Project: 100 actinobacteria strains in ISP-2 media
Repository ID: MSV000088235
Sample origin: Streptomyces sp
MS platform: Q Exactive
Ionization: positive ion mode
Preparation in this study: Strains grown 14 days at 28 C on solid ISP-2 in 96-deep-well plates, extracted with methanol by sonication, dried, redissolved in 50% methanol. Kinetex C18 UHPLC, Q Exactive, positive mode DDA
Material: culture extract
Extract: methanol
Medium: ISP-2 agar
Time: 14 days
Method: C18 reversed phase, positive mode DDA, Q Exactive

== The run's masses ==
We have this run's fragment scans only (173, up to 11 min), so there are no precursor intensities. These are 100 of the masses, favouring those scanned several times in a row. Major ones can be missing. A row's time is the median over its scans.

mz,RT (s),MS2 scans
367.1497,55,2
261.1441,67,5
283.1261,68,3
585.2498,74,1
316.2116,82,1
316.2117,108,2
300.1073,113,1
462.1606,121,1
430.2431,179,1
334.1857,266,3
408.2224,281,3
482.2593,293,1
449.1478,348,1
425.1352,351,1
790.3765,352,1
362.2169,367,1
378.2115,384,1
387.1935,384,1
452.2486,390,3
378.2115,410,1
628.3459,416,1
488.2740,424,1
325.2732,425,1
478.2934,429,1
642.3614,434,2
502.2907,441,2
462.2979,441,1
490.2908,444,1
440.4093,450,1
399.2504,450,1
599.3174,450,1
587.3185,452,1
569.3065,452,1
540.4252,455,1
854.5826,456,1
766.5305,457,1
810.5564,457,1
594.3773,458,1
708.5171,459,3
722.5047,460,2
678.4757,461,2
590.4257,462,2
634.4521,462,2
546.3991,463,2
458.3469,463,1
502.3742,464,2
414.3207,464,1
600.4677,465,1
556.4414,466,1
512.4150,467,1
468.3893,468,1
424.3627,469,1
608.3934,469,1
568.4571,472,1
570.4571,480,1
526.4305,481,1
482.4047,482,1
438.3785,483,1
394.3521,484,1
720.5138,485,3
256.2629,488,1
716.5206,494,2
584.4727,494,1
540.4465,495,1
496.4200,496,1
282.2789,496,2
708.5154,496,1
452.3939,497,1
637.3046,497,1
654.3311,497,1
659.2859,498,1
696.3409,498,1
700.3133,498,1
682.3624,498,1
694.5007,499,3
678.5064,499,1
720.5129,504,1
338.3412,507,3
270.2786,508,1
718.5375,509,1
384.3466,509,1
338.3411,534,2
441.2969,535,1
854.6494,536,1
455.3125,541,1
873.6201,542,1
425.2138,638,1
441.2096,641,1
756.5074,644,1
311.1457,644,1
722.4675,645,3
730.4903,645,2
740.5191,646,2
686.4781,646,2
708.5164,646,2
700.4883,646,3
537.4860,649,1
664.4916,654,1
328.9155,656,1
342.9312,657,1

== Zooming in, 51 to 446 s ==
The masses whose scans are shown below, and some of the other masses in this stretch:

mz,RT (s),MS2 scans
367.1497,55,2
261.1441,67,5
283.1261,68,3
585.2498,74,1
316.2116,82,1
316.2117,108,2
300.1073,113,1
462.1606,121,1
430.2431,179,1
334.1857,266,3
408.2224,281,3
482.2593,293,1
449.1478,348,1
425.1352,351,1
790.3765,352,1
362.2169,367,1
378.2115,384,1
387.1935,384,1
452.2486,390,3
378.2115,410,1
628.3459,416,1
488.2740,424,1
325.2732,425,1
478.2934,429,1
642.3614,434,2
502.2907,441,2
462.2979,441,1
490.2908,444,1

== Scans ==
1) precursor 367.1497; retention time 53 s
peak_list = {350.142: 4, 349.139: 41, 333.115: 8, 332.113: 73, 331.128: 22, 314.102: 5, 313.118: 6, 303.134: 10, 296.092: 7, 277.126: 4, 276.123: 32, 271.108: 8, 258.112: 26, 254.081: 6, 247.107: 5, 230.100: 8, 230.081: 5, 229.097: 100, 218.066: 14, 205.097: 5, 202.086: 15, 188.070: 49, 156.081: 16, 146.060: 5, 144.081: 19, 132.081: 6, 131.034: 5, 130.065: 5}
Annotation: [M+H]+ of C17H22N2O7; probably 1-beta-D-Glucopyranosyl-L-tryptophan, NC(Cc1cn(C2OC(CO)C(O)C(O)C2O)c2ccccc12)C(=O)O or a near isomer. (p = 0.84).
Fragment ions:
130.065: C9H8N+
131.034: C5H7O4+
132.081: C9H10N+
144.081: C10H10N+
146.060: C9H8NO+
156.081: C11H10N+
188.070: C11H10NO2+
202.086: C12H12NO2+
205.097: C11H13N2O2+
218.066: C8H12NO6+
229.097: C13H13N2O2+
230.081: C13H12NO3+
247.107: C13H15N2O3+
254.081: C15H12NO3+
258.112: C15H16NO3+
271.108: C15H15N2O3+
276.123: C15H18NO4+ loss of C2H5NO3
296.092: C17H14NO4+
303.134: C16H19N2O4+ loss of CH2O2 + H2O
313.118: C17H17N2O4+ loss of 3 H2O
314.102: C17H16NO5+ loss of 2 H2O + NH3
331.128: C17H19N2O5+ loss of 2 H2O
332.113: C17H18NO6+ loss of H2O + NH3
349.139: C17H21N2O6+ loss of H2O

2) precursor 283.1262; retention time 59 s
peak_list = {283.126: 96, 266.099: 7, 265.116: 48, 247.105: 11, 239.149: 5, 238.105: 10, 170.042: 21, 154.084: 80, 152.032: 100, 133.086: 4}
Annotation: Tentatively gamma-Glutamylleucine, CC(C)CC(NC(=O)CCC(N)C(=O)O)C(=O)O or a related isomer (C11H20N2O5, [M+Na]+). (p = 0.54).
Fragment ions:
133.086: C6H13O3+
152.032: C5H7NNaO3+
154.084: C6H13NNaO2+
170.042: C5H9NNaO4+
238.105: C10H17NNaO4+ loss of CH3NO
265.116: C11H18N2NaO4+ loss of H2O
266.099: C11H17NNaO5+ loss of NH3
283.126: precursor
Structure candidates for C11H20N2O5 [M+Na]+, most likely first:
gamma-Glutamylleucine, CC(C)CC(NC(=O)CCC(N)C(=O)O)C(=O)O (0.15)
gamma-Glu-Ile, CCC(C)C(NC(=O)CCC(N)C(=O)O)C(=O)O (0.05)
other (0.80)

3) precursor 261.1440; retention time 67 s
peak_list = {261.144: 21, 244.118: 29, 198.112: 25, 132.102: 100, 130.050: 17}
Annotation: Appears at about the same time as scan 2, and together they fit one molecule, C11H20N2O5, as [M+Na]+ there and [M+H]+ here. Tentatively gamma-Glutamylleucine, CC(C)CC(NC(=O)CCC(N)C(=O)O)C(=O)O or a related isomer (C11H20N2O5, [M+H]+). (p = 0.67). Likely class: Carboxylic acids and derivatives.
Fragment ions:
130.050: C5H8NO3+
132.102: C6H14NO2+
198.112: C10H16NO3+ loss of CH5NO2
244.118: C11H18NO5+ loss of NH3
261.144: precursor

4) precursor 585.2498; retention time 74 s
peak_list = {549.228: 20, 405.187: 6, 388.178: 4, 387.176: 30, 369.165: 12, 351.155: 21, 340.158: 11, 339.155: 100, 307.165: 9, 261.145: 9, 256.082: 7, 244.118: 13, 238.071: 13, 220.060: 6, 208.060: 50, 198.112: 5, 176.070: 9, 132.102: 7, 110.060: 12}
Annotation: Likely formula C23H40N2O15 ([M+H]+, ion C23H41N2O15+).

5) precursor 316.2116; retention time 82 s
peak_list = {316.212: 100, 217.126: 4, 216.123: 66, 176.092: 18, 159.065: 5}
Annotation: [M+H]+ of C16H29NO5; best candidate, uncertain: COC(=O)CCC(=O)OCCN1C(C)(C)CC(O)CC1(C)C. (p = 0.64).
Fragment ions:
159.065: C7H11O4+
176.092: C7H14NO4+
216.123: C10H18NO4+
316.212: precursor
Structure candidates for C16H29NO5 [M+H]+, most likely first:
COC(=O)CCC(=O)OCCN1C(C)(C)CC(O)CC1(C)C (0.64)
C=C(CC(=O)OC)OOCCN1C(C)(C)CC(O)CC1(C)C (0.06)
COC(=O)CCC(=O)OCCN1C(C)(C)CCC(O)C1(C)C (0.03)
other (0.27)

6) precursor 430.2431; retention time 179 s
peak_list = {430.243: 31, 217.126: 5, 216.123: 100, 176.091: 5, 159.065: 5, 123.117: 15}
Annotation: Likely COC(=O)CCC(=O)OCCN1C(C)(C)CC(OC(=O)CCC(=O)OC)CC1(C)C (C21H35NO8, [M+H]+). (p = 0.77). Likely class: Carboxylic acids and derivatives.
Fragment ions:
123.117: C9H15+
159.065: C7H11O4+ (*CCOC(=O)CCC(=O)OC)
176.091: C7H14NO4+
216.123: C10H18NO4+
430.243: precursor
Structure candidates for C21H35NO8 [M+H]+, most likely first:
COC(=O)CCC(=O)OCCN1C(C)(C)CC(OC(=O)CCC(=O)OC)CC1(C)C (0.77)
other (0.23)

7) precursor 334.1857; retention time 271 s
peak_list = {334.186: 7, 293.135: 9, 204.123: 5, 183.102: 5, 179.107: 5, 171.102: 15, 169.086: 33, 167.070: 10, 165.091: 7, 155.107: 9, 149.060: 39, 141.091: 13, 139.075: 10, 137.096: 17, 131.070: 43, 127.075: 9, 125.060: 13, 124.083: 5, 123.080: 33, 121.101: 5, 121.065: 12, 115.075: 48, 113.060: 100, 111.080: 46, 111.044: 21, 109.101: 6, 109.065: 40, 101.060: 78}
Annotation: Likely formula C15H24O7 ([M+NH4]+, ion C15H28NO7+). (p = 0.87).
Fragment ions:
101.060: C5H9O2+
109.065: C7H9O+
109.101: C8H13+
111.044: C6H7O2+
111.080: C7H11O+
113.060: C6H9O2+
115.075: C6H11O2+
121.065: C8H9O+
121.101: C9H13+
123.080: C8H11O+
125.060: C7H9O2+
127.075: C7H11O2+
131.070: C6H11O3+
137.096: C9H13O+
139.075: C8H11O2+
141.091: C8H13O2+
149.060: C9H9O2+
155.107: C9H15O2+
165.091: C10H13O2+
167.070: C9H11O3+
169.086: C9H13O3+
171.102: C9H15O3+
179.107: C11H15O2+
183.102: C10H15O3+
204.123: C9H18NO4+
334.186: precursor

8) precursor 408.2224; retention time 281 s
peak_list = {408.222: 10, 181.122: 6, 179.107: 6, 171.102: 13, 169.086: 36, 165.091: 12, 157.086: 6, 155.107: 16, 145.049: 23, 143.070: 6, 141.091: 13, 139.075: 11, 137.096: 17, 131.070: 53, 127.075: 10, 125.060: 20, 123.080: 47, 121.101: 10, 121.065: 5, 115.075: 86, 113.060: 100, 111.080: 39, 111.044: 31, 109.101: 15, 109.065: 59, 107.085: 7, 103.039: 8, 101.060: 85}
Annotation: Likely formula C18H30O9 ([M+NH4]+, ion C18H34NO9+). (p = 0.76).
Fragment ions:
101.060: C5H9O2+
103.039: C4H7O3+
107.085: C8H11+
109.065: C7H9O+
109.101: C8H13+
111.044: C6H7O2+
111.080: C7H11O+
113.060: C6H9O2+
115.075: C6H11O2+
121.065: C8H9O+
121.101: C9H13+
123.080: C8H11O+
125.060: C7H9O2+
127.075: C7H11O2+
131.070: C6H11O3+
137.096: C9H13O+
139.075: C8H11O2+
141.091: C8H13O2+
143.070: C7H11O3+
145.049: C6H9O4+
155.107: C9H15O2+
157.086: C8H13O3+
165.091: C10H13O2+
169.086: C9H13O3+
171.102: C9H15O3+
179.107: C11H15O2+
181.122: C11H17O2+
408.222: precursor

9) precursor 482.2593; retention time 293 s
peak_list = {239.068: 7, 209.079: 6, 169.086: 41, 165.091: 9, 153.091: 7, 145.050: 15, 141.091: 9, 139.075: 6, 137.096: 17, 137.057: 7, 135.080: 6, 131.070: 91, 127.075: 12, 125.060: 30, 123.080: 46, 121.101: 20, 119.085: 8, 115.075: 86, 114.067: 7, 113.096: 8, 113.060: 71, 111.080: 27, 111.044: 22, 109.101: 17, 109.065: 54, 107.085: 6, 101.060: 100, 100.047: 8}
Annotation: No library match. Tentative formulas, best first: C21H40NO11+ 0.86. Top candidate: [M+NH4]+ of C21H36O11. Under C21H40NO11+: assigned product ions: 169.086 C9H13O3+, 165.091 C10H13O2+, 153.091 C9H13O2+, 145.050 C6H9O4+, 141.091 C8H13O2+, 139.075 C8H11O2+, 137.096 C9H13O+, 135.080 C9H11O+, 131.070 C6H11O3+, 127.075 C7H11O2+, 125.060 C7H9O2+, 123.080 C8H11O+, 121.101 C9H13+, 119.085 C9H11+, 115.075 C6H11O2+, 113.096 C7H13O+, 113.060 C6H9O2+, 111.080 C7H11O+, 111.044 C6H7O2+, 109.101 C8H13+, 109.065 C7H9O+, 107.085 C8H11+, 101.060 C5H9O2+.

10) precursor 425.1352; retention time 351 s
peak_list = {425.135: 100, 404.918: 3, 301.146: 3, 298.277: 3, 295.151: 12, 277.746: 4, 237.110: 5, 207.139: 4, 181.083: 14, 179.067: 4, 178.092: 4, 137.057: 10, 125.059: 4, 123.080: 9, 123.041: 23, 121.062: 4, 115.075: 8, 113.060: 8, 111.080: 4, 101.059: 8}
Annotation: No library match. Tentative formulas, best first: C17H26N2NaO7S+ 0.19.

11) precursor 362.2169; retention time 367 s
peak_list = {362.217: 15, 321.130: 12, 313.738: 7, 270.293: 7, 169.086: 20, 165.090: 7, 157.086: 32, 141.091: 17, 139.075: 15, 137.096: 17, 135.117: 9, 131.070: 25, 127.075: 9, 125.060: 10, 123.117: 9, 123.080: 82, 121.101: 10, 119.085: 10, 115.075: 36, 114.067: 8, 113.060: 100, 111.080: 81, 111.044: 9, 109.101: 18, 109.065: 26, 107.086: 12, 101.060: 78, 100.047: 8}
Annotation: Likely formula C17H28O7 ([M+NH4]+, ion C17H32NO7+). (p = 0.75).
Fragment ions:
101.060: C5H9O2+
107.086: C8H11+
109.065: C7H9O+
109.101: C8H13+
111.044: C6H7O2+
111.080: C7H11O+
113.060: C6H9O2+
115.075: C6H11O2+
119.085: C9H11+
121.101: C9H13+
123.080: C8H11O+
123.117: C9H15+
125.060: C7H9O2+
127.075: C7H11O2+
131.070: C6H11O3+
135.117: C10H15+
137.096: C9H13O+
139.075: C8H11O2+
141.091: C8H13O2+
157.086: C8H13O3+
165.090: C10H13O2+
169.086: C9H13O3+
362.217: precursor

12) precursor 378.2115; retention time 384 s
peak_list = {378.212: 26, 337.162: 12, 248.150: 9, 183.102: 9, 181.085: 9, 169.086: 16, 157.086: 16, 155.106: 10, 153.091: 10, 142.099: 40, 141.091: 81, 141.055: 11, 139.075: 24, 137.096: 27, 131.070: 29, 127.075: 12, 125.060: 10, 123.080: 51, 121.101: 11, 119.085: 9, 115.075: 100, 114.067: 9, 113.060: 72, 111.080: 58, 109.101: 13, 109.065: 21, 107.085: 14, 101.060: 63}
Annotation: Tentative composition C17H32NO8+. (p = 0.58).
Fragment ions:
101.060: C5H9O2+
107.085: C8H11+
109.065: C7H9O+
109.101: C8H13+
111.080: C7H11O+
113.060: C6H9O2+
115.075: C6H11O2+
119.085: C9H11+
121.101: C9H13+
123.080: C8H11O+
125.060: C7H9O2+
127.075: C7H11O2+
131.070: C6H11O3+
137.096: C9H13O+
139.075: C8H11O2+
141.055: C7H9O3+
141.091: C8H13O2+
153.091: C9H13O2+
155.106: C9H15O2+
157.086: C8H13O3+
169.086: C9H13O3+
181.085: C10H13O3+
183.102: C10H15O3+
248.150: C11H22NO5+
378.212: precursor

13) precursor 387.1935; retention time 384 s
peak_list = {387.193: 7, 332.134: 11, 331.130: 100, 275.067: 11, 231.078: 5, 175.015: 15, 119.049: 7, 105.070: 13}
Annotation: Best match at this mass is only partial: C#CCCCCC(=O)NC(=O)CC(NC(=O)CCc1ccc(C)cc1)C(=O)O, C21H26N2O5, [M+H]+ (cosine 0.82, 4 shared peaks). Tentative formulas, best first: C19H32O6P+ 0.34. Precursor loses C4H8 to 331.130. Fragments with one fitting formula: 105.070 C8H9+.

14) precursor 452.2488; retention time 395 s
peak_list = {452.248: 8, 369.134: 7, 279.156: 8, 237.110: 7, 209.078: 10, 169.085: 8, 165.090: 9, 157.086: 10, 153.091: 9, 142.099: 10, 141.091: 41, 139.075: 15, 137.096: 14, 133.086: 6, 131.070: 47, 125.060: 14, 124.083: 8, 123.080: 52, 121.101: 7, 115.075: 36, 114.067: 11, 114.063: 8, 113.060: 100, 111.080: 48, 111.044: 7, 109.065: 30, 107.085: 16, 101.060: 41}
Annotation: Tentative composition C20H38NO10+. (p = 0.55).
Fragment ions:
101.060: C5H9O2+
107.085: C8H11+
109.065: C7H9O+
111.044: C6H7O2+
111.080: C7H11O+
113.060: C6H9O2+
115.075: C6H11O2+
121.101: C9H13+
123.080: C8H11O+
125.060: C7H9O2+
131.070: C6H11O3+
133.086: C6H13O3+
137.096: C9H13O+
139.075: C8H11O2+
141.091: C8H13O2+
153.091: C9H13O2+
157.086: C8H13O3+
165.090: C10H13O2+
169.085: C9H13O3+
452.248: precursor

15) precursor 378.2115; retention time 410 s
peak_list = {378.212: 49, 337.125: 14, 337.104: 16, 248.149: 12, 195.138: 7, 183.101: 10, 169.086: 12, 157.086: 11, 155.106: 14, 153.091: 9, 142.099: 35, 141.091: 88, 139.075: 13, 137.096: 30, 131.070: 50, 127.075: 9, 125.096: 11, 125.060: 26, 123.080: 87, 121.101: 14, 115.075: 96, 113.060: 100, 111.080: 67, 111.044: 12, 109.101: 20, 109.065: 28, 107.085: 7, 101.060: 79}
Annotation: Tentative composition C17H32NO8+. (p = 0.58).
Fragment ions:
101.060: C5H9O2+
107.085: C8H11+
109.065: C7H9O+
109.101: C8H13+
111.044: C6H7O2+
111.080: C7H11O+
113.060: C6H9O2+
115.075: C6H11O2+
121.101: C9H13+
123.080: C8H11O+
125.060: C7H9O2+
125.096: C8H13O+
127.075: C7H11O2+
131.070: C6H11O3+
137.096: C9H13O+
139.075: C8H11O2+
141.091: C8H13O2+
153.091: C9H13O2+
155.106: C9H15O2+
157.086: C8H13O3+
169.086: C9H13O3+
183.101: C10H15O3+
195.138: C12H19O2+
248.149: C11H22NO5+
378.212: precursor

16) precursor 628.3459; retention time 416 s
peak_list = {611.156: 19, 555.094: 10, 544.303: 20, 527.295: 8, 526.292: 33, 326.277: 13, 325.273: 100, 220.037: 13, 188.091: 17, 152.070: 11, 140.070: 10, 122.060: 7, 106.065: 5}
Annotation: Likely formula C28H54NO12P ([M+H]+, ion C28H55NO12P+). (p = 0.83).
Fragment ions:
106.065: C7H8N+
122.060: C7H8NO+
140.070: C7H10NO2+
152.070: C8H10NO2+
188.091: C8H14NO4+
220.037: C7H11NO5P+
325.273: C20H37O3+
526.292: C27H45NO7P+
544.303: C27H47NO8P+

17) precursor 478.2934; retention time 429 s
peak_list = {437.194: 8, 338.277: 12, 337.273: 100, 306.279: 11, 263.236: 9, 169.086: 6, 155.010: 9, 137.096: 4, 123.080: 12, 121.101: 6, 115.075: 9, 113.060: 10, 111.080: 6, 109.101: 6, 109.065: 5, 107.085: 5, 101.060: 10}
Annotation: Fragments are those of a lysophosphatidylethanolamine. Mass fits LPE 18:2, C23H44NO7P, as [M+H]+. The chain is known only by its carbons and double bonds.
Fragment ions:
101.060: C5H9O2+
107.085: C8H11+
109.065: C7H9O+
109.101: C8H13+
111.080: C7H11O+
113.060: C6H9O2+
115.075: C6H11O2+
121.101: C9H13+
123.080: C8H11O+
137.096: C9H13O+
155.010: C3H8O5P+
169.086: C9H13O3+
263.236: C18H31O+
306.279: C20H36NO+
337.273: C21H37O3+

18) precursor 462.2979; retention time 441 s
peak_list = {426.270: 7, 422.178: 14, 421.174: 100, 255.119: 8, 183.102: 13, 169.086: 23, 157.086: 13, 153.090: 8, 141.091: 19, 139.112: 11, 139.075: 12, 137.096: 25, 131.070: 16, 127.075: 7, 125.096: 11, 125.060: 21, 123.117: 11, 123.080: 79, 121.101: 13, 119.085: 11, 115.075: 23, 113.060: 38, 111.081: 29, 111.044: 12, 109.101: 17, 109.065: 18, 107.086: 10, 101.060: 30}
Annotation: Tentative composition C23H45NO6P+. Another ion of the same compound would help confirm this. (p = 0.64).
Fragment ions:
101.060: C5H9O2+
107.086: C8H11+
109.065: C7H9O+
109.101: C8H13+
111.044: C6H7O2+
111.081: C7H11O+
113.060: C6H9O2+
115.075: C6H11O2+
119.085: C9H11+
121.101: C9H13+
123.080: C8H11O+
123.117: C9H15+
125.060: C7H9O2+
125.096: C8H13O+
127.075: C7H11O2+
131.070: C6H11O3+
137.096: C9H13O+
139.075: C8H11O2+
139.112: C9H15O+
141.091: C8H13O2+
153.090: C9H13O2+
157.086: C8H13O3+
169.086: C9H13O3+
183.102: C10H15O3+

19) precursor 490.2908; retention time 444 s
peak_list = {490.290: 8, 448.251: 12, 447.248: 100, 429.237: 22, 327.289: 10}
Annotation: A weak lead: LPE 17:0, C22H46NO7P, [M+Na]+. (p = 0.94).
Fragment ions:
327.289: C20H39O3+
429.237: C20H39NaO6P+ loss of C2H7NO
447.248: C20H41NaO7P+ loss of C2H5N
490.290: precursor

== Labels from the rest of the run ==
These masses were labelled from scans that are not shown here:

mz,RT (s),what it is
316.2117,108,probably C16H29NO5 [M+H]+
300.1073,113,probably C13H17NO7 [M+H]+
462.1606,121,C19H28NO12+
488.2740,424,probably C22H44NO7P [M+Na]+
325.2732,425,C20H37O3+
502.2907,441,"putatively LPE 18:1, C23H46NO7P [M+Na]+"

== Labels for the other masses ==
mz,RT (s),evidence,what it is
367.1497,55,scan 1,"likely 1-beta-D-Glucopyranosyl-L-tryptophan or an isomer, C17H22N2O7 [M+H]+"
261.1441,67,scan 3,"tentatively gamma-Glutamylleucine or an isomer, C11H20N2O5 [M+H]+"
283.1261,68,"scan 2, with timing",probably [M+Na]+ of the molecule that gives 261.1441 (tentatively gamma-Glutamylleucine or an isomer)
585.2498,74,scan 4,probably C23H40N2O15 [M+H]+
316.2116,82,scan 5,"tentatively COC(=O)CCC(=O)OCCN1C(C)(C)CC(O)CC1(C)C, C16H29NO5 [M+H]+, usually a lab contaminant"
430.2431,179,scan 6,"likely COC(=O)CCC(=O)OCCN1C(C)(C)CC(OC(=O)CCC(=O)OC)CC1(C)C, C21H35NO8 [M+H]+, usually a lab contaminant"
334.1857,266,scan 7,probably C15H24O7 [M+NH4]+
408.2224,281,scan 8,probably C18H30O9 [M+NH4]+
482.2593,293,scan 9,unknown
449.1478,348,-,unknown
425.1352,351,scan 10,unknown
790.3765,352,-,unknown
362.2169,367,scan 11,probably C17H28O7 [M+NH4]+
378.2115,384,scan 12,tentatively C17H32NO8+
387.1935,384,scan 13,unknown
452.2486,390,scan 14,tentatively C20H38NO10+
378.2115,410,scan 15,tentatively C17H32NO8+
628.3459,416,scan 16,probably C28H54NO12P [M+H]+
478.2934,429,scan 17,"LPE 18:2, C23H44NO7P [M+H]+"
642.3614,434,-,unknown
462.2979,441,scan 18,tentatively C23H45NO6P+
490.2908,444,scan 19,"tentatively LPE 17:0, C22H46NO7P [M+Na]+"

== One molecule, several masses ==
- At 67 s, 2 masses probably come from one molecule, tentatively gamma-Glutamylleucine or an isomer (C11H20N2O5): 261.1441 [M+H]+ and 283.1261 [M+Na]+.